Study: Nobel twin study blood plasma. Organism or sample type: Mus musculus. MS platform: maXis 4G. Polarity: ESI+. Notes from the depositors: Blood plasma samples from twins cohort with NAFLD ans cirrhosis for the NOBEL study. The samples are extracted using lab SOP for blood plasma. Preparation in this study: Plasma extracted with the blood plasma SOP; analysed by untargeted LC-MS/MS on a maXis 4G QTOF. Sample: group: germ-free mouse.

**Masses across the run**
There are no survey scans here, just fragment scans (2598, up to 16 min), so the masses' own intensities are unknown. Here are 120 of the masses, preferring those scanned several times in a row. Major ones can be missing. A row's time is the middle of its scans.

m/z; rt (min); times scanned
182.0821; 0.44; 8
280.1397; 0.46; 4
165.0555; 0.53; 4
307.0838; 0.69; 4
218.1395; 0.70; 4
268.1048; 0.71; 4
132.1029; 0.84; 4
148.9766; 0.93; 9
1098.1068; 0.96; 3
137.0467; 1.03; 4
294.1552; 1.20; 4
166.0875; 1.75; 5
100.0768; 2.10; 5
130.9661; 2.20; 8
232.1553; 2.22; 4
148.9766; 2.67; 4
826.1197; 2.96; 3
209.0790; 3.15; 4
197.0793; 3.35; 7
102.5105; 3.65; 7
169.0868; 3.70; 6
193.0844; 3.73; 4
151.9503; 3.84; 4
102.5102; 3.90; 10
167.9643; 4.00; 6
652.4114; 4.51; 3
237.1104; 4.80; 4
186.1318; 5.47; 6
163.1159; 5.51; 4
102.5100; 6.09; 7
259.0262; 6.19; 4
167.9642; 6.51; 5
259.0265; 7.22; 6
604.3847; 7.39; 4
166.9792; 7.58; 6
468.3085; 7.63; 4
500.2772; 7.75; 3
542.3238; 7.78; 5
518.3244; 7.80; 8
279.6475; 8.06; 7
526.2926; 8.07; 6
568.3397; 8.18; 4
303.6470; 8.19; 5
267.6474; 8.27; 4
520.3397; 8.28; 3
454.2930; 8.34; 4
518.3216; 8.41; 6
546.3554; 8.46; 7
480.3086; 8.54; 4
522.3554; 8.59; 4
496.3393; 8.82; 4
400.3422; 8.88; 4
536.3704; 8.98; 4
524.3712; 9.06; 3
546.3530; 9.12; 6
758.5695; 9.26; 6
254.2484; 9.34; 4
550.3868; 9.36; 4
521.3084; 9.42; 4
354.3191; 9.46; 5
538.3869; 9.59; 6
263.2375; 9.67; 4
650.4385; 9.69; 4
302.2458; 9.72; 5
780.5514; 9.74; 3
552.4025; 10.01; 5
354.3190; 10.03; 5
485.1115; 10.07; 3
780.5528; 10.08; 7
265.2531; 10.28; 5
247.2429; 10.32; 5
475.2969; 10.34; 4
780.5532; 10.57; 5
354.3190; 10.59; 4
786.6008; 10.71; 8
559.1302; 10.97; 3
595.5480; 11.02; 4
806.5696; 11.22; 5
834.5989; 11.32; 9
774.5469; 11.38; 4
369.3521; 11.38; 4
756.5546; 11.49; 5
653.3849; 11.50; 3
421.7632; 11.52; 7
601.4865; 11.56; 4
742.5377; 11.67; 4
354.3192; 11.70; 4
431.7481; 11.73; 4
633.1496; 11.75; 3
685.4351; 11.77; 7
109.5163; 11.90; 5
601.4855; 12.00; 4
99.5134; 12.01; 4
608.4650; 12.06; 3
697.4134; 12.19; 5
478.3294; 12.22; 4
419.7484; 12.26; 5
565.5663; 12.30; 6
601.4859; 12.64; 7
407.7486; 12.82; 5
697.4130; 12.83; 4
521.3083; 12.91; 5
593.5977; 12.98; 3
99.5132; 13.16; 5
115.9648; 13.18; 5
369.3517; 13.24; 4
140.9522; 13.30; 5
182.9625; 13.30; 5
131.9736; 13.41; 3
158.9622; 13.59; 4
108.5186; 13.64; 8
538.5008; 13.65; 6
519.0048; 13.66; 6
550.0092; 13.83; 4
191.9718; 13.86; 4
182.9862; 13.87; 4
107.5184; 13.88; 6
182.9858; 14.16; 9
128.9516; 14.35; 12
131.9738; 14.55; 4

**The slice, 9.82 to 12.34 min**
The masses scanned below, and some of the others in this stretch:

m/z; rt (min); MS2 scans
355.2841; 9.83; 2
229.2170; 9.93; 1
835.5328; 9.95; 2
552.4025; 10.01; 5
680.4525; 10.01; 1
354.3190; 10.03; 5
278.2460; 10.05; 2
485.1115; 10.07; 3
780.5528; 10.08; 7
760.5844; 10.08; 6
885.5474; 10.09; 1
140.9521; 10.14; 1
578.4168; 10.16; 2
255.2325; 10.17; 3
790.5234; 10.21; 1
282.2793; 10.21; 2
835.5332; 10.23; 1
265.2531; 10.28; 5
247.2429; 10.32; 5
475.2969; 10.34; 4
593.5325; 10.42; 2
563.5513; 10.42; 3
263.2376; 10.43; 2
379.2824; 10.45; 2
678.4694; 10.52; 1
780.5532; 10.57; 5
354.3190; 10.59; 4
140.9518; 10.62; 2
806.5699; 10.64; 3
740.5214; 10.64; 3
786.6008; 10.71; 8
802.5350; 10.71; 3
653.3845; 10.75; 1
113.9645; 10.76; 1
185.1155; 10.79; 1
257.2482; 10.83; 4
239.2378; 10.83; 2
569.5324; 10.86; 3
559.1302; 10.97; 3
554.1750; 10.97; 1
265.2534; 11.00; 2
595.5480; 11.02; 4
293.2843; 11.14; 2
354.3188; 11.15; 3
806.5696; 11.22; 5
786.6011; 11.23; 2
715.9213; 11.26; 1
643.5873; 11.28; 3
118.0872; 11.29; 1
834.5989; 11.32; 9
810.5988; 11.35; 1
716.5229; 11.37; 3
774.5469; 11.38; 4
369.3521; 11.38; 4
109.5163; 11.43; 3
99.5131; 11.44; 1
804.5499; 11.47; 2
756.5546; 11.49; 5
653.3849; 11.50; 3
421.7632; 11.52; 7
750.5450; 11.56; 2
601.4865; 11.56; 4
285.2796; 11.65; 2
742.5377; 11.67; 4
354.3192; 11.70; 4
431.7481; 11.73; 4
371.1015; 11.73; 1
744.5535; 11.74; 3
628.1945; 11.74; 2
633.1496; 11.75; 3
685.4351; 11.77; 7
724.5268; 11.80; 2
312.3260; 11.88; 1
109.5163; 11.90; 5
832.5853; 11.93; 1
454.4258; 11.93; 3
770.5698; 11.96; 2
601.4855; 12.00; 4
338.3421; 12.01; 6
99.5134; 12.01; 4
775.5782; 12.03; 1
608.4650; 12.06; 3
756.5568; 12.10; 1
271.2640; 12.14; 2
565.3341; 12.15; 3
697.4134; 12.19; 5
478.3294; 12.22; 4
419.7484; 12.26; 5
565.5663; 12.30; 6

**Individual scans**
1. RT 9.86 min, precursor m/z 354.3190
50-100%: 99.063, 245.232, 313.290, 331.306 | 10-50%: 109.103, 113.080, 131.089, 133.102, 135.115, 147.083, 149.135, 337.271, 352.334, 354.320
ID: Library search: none. Formula: undetermined.

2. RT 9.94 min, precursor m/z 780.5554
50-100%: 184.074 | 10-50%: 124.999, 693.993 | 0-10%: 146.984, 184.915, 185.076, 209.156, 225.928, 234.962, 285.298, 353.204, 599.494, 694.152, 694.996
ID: Likely formula C44H78NO8P ([M+H]+, ion C44H79NO8P+). Class: Glycerophospholipids.
Peak assignments:
- 184.074 = C5H15NO4P+
- 209.156 = C13H21O2+

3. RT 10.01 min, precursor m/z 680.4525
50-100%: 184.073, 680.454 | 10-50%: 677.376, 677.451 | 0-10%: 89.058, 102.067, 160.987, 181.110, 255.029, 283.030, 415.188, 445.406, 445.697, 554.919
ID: Ion formula C34H67NO10P+; adduct and structure open. This scan alone may not settle the call.

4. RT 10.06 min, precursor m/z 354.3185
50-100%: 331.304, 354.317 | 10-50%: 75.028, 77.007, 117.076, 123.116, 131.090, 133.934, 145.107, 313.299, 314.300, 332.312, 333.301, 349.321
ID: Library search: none. Formula: undetermined.

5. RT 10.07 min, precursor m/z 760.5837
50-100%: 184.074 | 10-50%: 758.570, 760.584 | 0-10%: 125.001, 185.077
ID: Likely formula C42H82NO8P ([M+H]+, ion C42H83NO8P+).
Peak assignments:
- 125.001 = C2H6O4P+
- 184.074 = C5H15NO4P+
- 760.584 = precursor

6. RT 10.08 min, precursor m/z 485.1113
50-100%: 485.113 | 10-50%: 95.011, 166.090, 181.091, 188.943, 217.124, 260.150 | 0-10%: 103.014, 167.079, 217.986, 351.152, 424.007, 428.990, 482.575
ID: Tentative composition C23H21F3N2NaO3S+. Another ion of the same compound would help confirm this.
Peak assignments:
- 103.014 = C2H3N2O3+
- 166.090 = C6H16NO2S+
- 181.091 = C7H17O3S+
- 188.943 = C4F2NaO3S+
- 485.113 = precursor

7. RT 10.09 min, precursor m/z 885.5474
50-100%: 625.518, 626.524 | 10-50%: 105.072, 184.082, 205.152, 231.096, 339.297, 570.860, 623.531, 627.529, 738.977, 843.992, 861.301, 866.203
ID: Probably PI 38:5, C47H81O13P, as [M+H]+. Some main peaks are unassigned, so the spectrum may be mixed.

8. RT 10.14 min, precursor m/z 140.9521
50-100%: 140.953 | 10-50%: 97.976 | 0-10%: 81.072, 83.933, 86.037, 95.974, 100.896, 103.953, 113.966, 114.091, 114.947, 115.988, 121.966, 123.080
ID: Reads as inorganic or metal-containing ion.

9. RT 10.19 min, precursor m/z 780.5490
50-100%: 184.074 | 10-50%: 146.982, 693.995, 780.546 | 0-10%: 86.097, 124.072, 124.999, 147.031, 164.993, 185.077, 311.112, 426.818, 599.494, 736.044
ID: Tentative composition C42H80NNaO8P+.
Peak assignments:
- 86.097 = C5H12N+
- 146.982 = C2H5NaO4P+

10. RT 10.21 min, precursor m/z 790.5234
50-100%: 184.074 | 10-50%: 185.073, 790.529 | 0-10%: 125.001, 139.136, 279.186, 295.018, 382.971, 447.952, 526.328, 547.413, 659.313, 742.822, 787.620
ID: Ion formula C41H77NO11P+; adduct and structure open.
Chance of each structure for C41H76NO11P [M+H]+:
- CCCCCCCCCCCCCCC(=O)OCC(COP(=O)([O-])OCC[N+](C)(C)C)OC(=O)CC=CCC1C(O)CC(O)C1C=CC(O)CCCCC: 0.05
- CCCCCCCCCCCCCCC(=O)OC(COC(=O)CC=CCC1C(O)CC(O)C1C=CC(O)CCCCC)COP(=O)([O-])OCC[N+](C)(C)C: 0.04
- CCCCCCCCCCCCCCCC(=O)OCC(COP(=O)([O-])OCC[N+](C)(C)C)OC(=O)CCCCCCCC(C=CC=O)OC1CCCCO1: 0.04
- none of these: 0.87
Peak assignments:
- 125.001 = C2H6O4P+
- 184.074 = C5H15NO4P+
- 547.413 = C30H60O6P+
- 790.529 = precursor

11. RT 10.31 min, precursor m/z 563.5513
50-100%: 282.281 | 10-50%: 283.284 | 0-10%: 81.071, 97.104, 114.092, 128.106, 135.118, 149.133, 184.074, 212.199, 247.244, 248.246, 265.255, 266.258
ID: Ion formula C36H71N2O2+; adduct and structure open.
Peak assignments:
- 247.244 = C18H31+
- 265.255 = C18H33O+
- 282.281 = C18H36NO+

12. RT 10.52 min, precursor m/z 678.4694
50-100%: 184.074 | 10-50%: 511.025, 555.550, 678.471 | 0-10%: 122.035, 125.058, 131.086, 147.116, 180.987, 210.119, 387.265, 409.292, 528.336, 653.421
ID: Likely formula C35H68NO9P ([M+H]+, ion C35H69NO9P+). This scan alone may not settle the call.
Peak assignments:
- 131.086 = C10H11+
- 184.074 = C5H15NO4P+
- 678.471 = precursor

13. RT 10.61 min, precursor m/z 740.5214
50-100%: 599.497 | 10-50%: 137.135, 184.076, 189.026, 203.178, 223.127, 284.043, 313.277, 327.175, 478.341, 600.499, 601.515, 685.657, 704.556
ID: Tentative composition C41H75NO8P+.

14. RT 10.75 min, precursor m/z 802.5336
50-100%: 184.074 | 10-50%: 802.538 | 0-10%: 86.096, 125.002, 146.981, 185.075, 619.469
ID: Tentative composition C44H78NNaO8P+.
Peak assignments:
- 86.096 = C5H12N+
- 802.538 = precursor

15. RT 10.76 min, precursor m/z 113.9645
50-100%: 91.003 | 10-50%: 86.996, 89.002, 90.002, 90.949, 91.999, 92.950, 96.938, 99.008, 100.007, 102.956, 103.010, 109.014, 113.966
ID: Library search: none. Formula: undetermined. Precursor loses NH3 to 96.938.

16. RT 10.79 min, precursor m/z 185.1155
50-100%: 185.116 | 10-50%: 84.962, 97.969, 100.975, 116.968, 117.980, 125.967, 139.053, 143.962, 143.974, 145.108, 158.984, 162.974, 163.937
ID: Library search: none. Formula: undetermined.

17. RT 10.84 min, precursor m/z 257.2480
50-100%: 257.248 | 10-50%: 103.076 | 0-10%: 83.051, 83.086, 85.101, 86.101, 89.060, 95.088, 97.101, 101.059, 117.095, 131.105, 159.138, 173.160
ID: Ion formula C16H33O2+; adduct and structure open.
Chance of each structure for C16H32O2 [M+H]+:
- Methyl pentadecanoate, CCCCCCCCCCCCCCC(=O)OC: 0.25
- Ethyl myristate, CCCCCCCCCCCCCC(=O)OCC: 0.07
- none of these: 0.68
Peak assignments:
- 83.051 = C5H7O+
- 83.086 = C6H11+
- 85.101 = C6H13+
- 97.101 = C7H13+
- 101.059 = C5H9O2+
- 103.076 = C5H11O2+
- 159.138 = C9H19O2+ (C7H14 lost)
- 257.248 = precursor

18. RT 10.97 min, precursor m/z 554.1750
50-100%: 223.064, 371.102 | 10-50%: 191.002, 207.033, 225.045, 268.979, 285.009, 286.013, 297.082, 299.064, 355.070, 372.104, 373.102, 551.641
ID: Reads as siloxane background ion. This scan alone may not settle the call.

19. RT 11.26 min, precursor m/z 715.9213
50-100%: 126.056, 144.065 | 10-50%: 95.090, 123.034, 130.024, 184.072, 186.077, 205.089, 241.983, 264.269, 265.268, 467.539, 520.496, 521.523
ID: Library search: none. Formula: undetermined.

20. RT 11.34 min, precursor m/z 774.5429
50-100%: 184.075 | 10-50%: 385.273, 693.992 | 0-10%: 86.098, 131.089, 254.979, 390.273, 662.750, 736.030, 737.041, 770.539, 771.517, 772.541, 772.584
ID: Tentative composition C45H77NO7P+.
Peak assignments:
- 86.098 = C5H12N+
- 184.075 = C5H15NO4P+

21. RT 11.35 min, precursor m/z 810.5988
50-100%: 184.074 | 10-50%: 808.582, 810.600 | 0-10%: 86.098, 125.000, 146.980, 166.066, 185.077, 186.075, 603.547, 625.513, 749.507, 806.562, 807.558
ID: Likely formula C46H84NO8P ([M+H]+, ion C46H85NO8P+).
Peak assignments:
- 86.098 = C5H12N+
- 125.000 = C2H6O4P+
- 184.074 = C5H15NO4P+
- 810.600 = precursor

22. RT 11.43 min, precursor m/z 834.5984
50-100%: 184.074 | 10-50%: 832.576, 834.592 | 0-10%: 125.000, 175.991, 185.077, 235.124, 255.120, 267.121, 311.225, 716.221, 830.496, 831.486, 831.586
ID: phosphatidylcholine; PC 40:6; C48H84NO8P; [M+H]+.
Peak assignments:
- 125.000 = C2H6O4P+
- 184.074 = C5H15NO4P+

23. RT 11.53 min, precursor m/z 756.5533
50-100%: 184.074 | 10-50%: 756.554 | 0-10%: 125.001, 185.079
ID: phosphatidylcholine; PC 34:3; C42H78NO8P; [M+H]+.
Peak assignments:
- 125.001 = C2H6O4P+
- 184.074 = C5H15NO4P+
- 756.554 = precursor

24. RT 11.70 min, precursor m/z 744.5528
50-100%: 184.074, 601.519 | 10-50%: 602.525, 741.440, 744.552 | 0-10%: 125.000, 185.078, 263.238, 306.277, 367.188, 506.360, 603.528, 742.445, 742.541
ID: Ion formula C41H79NO8P+; adduct and structure open.
Peak assignments:
- 125.000 = C2H6O4P+
- 184.074 = C5H15NO4P+
- 263.238 = C18H31O+
- 601.519 = C39H69O4+
- 744.552 = precursor

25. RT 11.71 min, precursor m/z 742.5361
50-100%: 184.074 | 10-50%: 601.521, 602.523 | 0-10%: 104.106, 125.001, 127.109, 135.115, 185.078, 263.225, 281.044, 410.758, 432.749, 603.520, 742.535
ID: Ion formula C41H77NO8P+; adduct and structure open.
Peak assignments:
- 125.001 = C2H6O4P+
- 184.074 = C5H15NO4P+
- 601.521 = C39H69O4+
- 742.535 = precursor

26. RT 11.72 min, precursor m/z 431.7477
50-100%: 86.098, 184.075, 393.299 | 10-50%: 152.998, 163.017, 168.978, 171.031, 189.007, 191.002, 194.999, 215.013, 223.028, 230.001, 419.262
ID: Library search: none. Formula: undetermined.

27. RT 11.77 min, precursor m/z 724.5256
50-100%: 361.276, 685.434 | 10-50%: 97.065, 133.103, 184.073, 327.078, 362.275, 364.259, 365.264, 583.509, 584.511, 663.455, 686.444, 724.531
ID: Tentative composition C41H75NO7P+.

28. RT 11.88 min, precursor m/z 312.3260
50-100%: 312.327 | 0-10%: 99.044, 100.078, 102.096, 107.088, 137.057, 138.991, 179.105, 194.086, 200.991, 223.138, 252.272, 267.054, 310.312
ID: Tentative composition C20H42NO+. The call may need more than this one scan.

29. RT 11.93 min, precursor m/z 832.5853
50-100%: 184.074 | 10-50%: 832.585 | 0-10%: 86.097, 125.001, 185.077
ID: phosphatidylcholine; PC 40:7; C48H82NO8P; [M+H]+. Only the total of carbons and double bonds is known.
Peak assignments:
- 125.001 = C2H6O4P+
- 184.074 = C5H15NO4P+
- 832.585 = precursor

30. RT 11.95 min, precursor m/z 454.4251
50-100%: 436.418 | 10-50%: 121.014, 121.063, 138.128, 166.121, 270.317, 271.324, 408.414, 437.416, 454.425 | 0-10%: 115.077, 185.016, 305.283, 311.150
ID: Ion formula C28H56NO3+; adduct and structure open.
Peak assignments:
- 115.077 = C6H11O2+
- 138.128 = C9H16N+
- 270.317 = C18H40N+
- 436.418 = C28H54NO2+ (H2O lost)
- 454.425 = precursor

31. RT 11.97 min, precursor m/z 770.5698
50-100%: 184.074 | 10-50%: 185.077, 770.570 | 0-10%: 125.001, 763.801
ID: Ion formula C43H81NO8P+; adduct and structure open. Class: Glycerophospholipids.
Peak assignments:
- 184.074 = C5H15NO4P+
- 770.570 = precursor

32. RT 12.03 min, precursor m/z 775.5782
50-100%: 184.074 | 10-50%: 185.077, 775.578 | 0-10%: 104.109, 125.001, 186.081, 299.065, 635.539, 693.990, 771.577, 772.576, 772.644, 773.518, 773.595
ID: Likely formula C45H79N2O6P ([M+H]+, ion C45H80N2O6P+). This scan alone may not settle the call.
Peak assignments:
- 125.001 = C2H6O4P+
- 184.074 = C5H15NO4P+
- 775.578 = precursor

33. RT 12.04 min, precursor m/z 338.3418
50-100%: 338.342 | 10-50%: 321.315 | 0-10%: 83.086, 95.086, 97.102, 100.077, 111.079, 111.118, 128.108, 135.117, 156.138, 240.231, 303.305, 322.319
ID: Likely formula C22H43NO ([M+H]+, ion C22H44NO+).
Peak assignments:
- 83.086 = C6H11+
- 95.086 = C7H11+
- 97.102 = C7H13+
- 100.077 = C5H10NO+
- 111.118 = C8H15+
- 128.108 = C7H14NO+
- 135.117 = C10H15+
- 156.138 = C9H18NO+
- 303.305 = C22H39+ (H2O + NH3 lost)
- 321.315 = C22H41O+ (NH3 lost)
- 338.342 = precursor

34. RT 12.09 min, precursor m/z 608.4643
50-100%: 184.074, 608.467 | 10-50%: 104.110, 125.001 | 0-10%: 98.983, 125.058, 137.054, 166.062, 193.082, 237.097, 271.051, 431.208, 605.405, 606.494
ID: Tentatively the lipid LPC 24:0 (C32H66NO7P, [M+H]+).
Peak assignments:
- 125.001 = C2H6O4P+
- 184.074 = C5H15NO4P+
- 608.467 = precursor

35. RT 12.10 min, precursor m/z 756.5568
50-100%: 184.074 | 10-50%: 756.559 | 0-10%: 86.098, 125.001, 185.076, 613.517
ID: [M+H]+ of PC 34:3, C42H78NO8P (rule-based lipid annotation). Only the total of carbons and double bonds is known.
Peak assignments:
- 125.001 = C2H6O4P+
- 184.074 = C5H15NO4P+
- 756.559 = precursor

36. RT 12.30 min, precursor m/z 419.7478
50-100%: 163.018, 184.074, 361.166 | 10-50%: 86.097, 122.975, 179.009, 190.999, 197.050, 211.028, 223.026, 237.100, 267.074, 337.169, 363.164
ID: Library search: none. Formula: undetermined.

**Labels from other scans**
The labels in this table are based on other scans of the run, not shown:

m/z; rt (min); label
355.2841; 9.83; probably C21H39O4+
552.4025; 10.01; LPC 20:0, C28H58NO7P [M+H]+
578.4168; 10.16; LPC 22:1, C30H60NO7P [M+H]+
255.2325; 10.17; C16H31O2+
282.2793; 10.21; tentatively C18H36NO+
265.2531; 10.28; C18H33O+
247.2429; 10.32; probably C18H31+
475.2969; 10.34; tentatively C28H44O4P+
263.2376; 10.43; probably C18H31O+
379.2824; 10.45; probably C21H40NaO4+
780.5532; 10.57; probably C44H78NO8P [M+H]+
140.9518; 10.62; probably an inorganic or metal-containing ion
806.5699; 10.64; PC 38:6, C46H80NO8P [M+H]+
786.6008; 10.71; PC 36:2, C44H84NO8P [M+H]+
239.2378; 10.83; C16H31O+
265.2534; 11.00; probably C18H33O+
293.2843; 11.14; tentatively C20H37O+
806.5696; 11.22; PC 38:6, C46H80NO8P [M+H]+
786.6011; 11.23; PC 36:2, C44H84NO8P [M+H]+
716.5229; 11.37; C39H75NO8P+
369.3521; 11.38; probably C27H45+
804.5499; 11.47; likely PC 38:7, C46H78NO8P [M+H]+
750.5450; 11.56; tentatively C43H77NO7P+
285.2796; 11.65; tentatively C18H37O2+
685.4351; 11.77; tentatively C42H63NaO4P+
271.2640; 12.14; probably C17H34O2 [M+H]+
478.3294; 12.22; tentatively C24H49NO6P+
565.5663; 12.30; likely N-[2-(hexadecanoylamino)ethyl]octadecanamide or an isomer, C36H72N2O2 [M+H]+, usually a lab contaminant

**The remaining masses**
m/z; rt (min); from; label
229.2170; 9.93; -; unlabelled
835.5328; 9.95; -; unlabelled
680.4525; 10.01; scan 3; probably C34H67NO10P+
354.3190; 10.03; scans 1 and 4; unlabelled
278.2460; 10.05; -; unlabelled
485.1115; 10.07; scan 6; tentatively C23H21F3N2NaO3S+
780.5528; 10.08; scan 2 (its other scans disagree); probably C44H78NO8P [M+H]+
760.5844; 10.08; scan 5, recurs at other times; probably C42H82NO8P [M+H]+ (perhaps background, or a peak's tail)
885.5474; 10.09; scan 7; likely PI 38:5, C47H81O13P [M+H]+ (the spectrum may be mixed)
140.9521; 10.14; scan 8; probably an inorganic or metal-containing ion
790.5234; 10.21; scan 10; C41H77NO11P+
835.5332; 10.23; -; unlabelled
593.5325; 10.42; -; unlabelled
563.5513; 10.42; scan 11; C36H71N2O2+
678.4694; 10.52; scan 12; probably C35H68NO9P [M+H]+
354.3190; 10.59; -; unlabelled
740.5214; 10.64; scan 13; tentatively C41H75NO8P+
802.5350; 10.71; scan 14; tentatively C44H78NNaO8P+
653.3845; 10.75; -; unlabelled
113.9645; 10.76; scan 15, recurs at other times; unlabelled (perhaps background, or a peak's tail)
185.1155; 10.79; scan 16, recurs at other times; unlabelled (perhaps background, or a peak's tail)
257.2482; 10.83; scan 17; C16H33O2+
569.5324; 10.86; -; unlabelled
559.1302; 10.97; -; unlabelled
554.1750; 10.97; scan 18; probably a siloxane background ion
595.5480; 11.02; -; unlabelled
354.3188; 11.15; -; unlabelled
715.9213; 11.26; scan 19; unlabelled
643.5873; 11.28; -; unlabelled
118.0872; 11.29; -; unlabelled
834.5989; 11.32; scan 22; PC 40:6, C48H84NO8P [M+H]+
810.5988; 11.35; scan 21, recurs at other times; probably C46H84NO8P [M+H]+ (perhaps background, or a peak's tail)
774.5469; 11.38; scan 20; tentatively C45H77NO7P+
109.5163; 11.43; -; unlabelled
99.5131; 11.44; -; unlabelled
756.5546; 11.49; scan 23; PC 34:3, C42H78NO8P [M+H]+
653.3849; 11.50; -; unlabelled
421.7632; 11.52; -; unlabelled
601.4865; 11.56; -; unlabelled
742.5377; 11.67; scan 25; C41H77NO8P+
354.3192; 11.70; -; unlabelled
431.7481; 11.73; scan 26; unlabelled
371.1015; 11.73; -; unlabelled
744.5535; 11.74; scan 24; C41H79NO8P+
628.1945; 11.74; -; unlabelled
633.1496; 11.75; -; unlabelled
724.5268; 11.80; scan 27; tentatively C41H75NO7P+
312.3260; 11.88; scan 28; tentatively C20H42NO+
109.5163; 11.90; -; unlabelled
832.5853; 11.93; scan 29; PC 40:7, C48H82NO8P [M+H]+
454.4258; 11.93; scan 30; C28H56NO3+
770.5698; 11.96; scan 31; C43H81NO8P+
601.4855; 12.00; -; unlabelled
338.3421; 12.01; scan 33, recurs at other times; probably C22H43NO [M+H]+ (perhaps background, or a peak's tail)
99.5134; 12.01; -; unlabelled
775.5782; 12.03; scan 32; probably C45H79N2O6P [M+H]+
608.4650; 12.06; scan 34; tentatively LPC 24:0, C32H66NO7P [M+H]+
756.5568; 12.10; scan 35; PC 34:3, C42H78NO8P [M+H]+
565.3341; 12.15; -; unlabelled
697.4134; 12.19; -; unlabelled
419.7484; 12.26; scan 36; unlabelled